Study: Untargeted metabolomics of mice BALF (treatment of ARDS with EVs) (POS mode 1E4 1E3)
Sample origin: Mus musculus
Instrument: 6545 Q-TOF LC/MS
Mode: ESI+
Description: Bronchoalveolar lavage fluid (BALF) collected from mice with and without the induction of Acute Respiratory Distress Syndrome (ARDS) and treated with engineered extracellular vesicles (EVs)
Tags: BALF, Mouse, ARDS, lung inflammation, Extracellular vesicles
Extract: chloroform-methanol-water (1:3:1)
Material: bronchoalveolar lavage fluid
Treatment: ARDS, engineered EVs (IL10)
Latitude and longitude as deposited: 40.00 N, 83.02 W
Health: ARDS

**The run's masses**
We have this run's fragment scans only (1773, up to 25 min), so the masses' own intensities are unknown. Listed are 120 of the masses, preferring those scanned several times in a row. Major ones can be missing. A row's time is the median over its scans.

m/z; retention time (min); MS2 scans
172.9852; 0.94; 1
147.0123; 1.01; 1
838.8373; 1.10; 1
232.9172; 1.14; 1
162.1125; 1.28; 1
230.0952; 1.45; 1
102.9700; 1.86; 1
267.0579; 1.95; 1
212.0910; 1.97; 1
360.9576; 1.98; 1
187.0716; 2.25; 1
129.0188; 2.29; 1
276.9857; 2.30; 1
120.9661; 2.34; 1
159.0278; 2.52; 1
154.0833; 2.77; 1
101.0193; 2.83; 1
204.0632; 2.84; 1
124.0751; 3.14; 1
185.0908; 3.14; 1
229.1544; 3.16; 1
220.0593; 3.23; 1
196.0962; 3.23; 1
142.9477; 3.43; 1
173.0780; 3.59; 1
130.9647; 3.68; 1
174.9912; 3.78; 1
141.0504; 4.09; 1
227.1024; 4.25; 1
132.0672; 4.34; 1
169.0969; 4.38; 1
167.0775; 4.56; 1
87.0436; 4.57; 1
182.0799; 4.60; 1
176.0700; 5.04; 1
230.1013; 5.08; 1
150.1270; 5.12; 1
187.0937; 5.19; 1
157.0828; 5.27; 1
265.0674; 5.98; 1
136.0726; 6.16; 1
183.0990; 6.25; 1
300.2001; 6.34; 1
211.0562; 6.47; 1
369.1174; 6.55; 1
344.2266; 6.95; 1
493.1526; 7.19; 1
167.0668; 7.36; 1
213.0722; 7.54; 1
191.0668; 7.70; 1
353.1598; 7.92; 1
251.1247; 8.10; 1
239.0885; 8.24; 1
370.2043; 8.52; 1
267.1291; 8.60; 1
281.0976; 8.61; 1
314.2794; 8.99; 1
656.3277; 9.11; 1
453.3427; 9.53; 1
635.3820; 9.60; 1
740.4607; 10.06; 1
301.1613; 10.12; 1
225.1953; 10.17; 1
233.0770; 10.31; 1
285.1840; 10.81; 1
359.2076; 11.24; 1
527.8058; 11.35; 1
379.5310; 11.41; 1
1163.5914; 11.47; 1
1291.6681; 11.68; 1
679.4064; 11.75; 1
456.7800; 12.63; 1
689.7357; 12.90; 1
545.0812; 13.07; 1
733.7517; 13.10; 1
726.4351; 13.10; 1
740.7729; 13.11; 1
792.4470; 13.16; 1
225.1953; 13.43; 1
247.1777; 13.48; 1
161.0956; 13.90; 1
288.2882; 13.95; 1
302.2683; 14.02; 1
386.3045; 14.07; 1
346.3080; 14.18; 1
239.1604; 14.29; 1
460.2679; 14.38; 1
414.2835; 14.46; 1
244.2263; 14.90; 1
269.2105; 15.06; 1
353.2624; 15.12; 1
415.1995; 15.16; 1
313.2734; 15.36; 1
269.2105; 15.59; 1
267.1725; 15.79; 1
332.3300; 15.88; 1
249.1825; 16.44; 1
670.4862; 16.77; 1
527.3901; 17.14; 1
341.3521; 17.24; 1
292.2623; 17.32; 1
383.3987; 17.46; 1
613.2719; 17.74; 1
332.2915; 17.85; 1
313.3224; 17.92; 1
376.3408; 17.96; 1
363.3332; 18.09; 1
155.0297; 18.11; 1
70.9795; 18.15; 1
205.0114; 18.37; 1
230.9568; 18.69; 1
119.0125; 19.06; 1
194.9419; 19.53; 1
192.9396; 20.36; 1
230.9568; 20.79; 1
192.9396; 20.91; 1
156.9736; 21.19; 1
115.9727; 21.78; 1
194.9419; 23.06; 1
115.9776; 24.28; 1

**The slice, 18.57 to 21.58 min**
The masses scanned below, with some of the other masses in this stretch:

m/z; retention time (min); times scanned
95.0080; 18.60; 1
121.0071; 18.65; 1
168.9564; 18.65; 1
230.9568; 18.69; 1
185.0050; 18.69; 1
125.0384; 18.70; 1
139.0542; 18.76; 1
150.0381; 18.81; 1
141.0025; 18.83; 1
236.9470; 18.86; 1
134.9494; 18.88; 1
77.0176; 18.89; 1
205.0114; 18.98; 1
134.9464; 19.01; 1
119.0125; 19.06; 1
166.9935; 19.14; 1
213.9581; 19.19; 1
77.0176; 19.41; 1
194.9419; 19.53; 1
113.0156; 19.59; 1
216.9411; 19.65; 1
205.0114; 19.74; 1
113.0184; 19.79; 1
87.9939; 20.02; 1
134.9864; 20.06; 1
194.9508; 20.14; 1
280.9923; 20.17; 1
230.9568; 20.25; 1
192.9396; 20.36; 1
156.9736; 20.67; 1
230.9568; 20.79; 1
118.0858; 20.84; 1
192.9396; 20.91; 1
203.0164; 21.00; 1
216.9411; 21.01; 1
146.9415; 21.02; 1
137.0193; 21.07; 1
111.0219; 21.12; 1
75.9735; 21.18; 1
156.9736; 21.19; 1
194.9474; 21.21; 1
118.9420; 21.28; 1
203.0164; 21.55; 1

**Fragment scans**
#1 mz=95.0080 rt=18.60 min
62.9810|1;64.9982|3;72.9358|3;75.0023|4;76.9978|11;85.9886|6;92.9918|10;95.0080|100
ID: Losses from the precursor: H2O to 76.9978, HF to 75.0023, CH2O to 64.9982.

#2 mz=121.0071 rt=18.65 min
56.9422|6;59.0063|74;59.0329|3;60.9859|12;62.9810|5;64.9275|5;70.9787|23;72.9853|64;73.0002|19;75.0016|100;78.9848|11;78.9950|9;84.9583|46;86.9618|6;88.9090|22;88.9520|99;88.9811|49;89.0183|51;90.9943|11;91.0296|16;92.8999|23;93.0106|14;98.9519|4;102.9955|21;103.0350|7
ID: Reads as inorganic or metal-containing ion. This scan alone may not settle the call. Estimated probability 0.71.

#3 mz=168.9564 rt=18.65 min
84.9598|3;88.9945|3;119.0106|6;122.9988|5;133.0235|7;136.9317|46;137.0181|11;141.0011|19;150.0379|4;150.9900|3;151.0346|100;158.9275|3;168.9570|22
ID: Reads as inorganic or metal-containing ion. This scan alone may not settle the call. Estimated probability 0.73.

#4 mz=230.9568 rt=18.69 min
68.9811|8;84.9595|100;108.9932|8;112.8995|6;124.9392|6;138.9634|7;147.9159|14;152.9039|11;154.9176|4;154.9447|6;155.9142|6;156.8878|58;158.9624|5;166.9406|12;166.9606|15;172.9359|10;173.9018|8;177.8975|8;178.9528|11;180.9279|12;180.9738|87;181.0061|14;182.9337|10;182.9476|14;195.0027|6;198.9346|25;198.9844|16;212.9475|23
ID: Losses from the precursor: H2O to 212.9475, CH2O2 + H2O to 166.9406.

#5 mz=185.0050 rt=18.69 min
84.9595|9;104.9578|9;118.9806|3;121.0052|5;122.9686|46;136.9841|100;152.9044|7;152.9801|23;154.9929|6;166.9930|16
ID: Reads as inorganic or metal-containing ion. Estimated probability 0.80.

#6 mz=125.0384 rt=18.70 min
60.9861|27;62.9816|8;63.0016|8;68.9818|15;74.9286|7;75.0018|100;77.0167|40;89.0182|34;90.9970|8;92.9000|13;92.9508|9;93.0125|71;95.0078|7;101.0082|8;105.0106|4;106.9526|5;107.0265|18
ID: Likely aluminium adduct ion: AlC2H10O4+. Estimated probability 0.68.

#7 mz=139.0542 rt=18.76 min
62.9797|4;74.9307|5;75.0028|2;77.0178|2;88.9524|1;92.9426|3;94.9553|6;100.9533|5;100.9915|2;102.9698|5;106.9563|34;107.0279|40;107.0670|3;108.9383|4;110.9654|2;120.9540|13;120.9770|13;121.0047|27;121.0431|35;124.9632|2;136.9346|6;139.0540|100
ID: Losses from the precursor: H2O to 121.0431, CH4O to 107.0279.

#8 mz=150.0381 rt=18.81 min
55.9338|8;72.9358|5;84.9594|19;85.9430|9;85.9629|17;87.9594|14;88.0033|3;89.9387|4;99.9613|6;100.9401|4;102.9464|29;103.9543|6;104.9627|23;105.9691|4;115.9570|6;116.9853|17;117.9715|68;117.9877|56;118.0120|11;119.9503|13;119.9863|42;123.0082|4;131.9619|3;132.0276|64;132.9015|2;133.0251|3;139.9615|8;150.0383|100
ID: Losses from the precursor: H2O to 132.0276, CH4O to 118.0120.

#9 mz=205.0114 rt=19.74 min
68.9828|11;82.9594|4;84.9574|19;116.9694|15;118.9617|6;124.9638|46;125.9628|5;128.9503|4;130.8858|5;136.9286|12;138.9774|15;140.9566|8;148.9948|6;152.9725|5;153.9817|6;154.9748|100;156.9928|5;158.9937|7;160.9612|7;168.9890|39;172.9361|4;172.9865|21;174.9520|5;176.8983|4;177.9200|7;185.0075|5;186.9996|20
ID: Reads as inorganic or metal-containing ion. Estimated probability 0.80.

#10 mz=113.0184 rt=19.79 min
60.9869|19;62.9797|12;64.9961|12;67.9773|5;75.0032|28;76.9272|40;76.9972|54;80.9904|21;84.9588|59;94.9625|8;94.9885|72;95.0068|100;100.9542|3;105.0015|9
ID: Losses from the precursor: H2O to 95.0068, 2 H2O to 76.9972.

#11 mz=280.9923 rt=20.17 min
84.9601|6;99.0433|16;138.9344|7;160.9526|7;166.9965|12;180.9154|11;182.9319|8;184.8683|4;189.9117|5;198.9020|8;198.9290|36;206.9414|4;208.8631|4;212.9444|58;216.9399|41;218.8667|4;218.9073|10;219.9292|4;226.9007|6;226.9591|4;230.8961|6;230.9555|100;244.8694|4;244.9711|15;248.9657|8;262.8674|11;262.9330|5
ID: Reads as inorganic or metal-containing ion. Estimated probability 0.80.

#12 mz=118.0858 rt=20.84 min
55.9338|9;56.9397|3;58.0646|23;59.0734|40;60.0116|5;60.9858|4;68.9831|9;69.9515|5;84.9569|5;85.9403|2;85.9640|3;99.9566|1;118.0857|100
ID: Composition C5H12NO2+; not identified further. Estimated probability 0.98. Likely class: Carboxylic acids and derivatives.
Peak assignments: 58.0646 C3H8N+ loss of C2H4O2 | 118.0857 precursor

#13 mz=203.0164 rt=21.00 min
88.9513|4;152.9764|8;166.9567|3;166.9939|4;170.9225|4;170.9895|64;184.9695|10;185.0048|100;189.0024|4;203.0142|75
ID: Ion C5H8NaO7+, likely [M+Na]+ of C5H8O7; structure open. Estimated probability 0.97.
Candidates for C5H8O7 [M+Na]+, with the chance of each: COC(O)(C(=O)O)C(O)C(=O)O (in silico), p=0.13 | COC(=O)C(O)C(O)(O)C(=O)O (in silico), p=0.06 | other, p=0.81
Peak assignments: 170.9895 C4H4NaO6+ loss of CH4O | 185.0048 C5H6NaO6+ loss of H2O | 203.0142 precursor

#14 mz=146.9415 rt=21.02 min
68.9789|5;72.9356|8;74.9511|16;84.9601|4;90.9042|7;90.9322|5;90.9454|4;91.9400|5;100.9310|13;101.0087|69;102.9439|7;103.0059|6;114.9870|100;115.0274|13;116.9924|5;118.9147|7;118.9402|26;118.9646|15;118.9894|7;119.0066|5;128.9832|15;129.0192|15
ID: Reads as inorganic or metal-containing ion. Estimated probability 0.80.

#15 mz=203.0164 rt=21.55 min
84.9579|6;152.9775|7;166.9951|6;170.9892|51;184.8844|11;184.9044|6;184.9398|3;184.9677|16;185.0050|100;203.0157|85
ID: Ion C5H8NaO7+, likely [M+Na]+ of C5H8O7; structure open. Estimated probability 0.97.
Candidates for C5H8O7 [M+Na]+, with the chance of each: COC(O)(C(=O)O)C(O)C(=O)O (in silico), p=0.13 | COC(=O)C(O)C(O)(O)C(=O)O (in silico), p=0.06 | other, p=0.81
Peak assignments: 170.9892 C4H4NaO6+ loss of CH4O | 185.0050 C5H6NaO6+ loss of H2O | 203.0157 precursor

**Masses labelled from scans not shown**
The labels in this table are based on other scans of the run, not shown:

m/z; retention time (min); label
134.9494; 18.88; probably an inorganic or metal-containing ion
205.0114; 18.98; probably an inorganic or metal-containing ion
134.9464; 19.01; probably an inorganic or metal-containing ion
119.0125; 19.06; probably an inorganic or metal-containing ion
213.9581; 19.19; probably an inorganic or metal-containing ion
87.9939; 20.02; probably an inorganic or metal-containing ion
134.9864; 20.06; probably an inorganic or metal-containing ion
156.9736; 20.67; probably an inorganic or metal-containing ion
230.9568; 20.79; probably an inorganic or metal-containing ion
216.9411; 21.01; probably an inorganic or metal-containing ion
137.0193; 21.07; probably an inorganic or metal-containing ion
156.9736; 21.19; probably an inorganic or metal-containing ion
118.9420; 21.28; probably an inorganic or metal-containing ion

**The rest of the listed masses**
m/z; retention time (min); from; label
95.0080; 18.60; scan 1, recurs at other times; unknown (perhaps background, or a peak's tail)
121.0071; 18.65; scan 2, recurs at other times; probably an inorganic or metal-containing ion (perhaps background, or a peak's tail)
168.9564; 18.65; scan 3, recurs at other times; probably an inorganic or metal-containing ion (perhaps background, or a peak's tail)
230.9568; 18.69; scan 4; unknown
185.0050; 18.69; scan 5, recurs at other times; probably an inorganic or metal-containing ion (perhaps background, or a peak's tail)
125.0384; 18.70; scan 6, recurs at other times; probably an aluminium adduct ion (perhaps background, or a peak's tail)
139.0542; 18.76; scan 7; unknown
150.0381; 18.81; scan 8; unknown
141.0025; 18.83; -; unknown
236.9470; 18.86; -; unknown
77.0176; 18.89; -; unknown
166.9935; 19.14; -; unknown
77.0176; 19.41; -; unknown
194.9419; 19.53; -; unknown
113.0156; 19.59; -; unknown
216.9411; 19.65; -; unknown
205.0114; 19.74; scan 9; probably an inorganic or metal-containing ion
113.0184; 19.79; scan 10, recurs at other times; unknown (perhaps background, or a peak's tail)
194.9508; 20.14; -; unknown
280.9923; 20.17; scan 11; probably an inorganic or metal-containing ion
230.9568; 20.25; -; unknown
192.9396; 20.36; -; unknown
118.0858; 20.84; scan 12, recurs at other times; C5H12NO2+ (perhaps background, or a peak's tail)
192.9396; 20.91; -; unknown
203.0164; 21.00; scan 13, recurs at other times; probably C5H8O7 [M+Na]+ (perhaps background, or a peak's tail)
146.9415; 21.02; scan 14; probably an inorganic or metal-containing ion
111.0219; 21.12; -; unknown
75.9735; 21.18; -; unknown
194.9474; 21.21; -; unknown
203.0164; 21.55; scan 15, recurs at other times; probably C5H8O7 [M+Na]+ (perhaps background, or a peak's tail)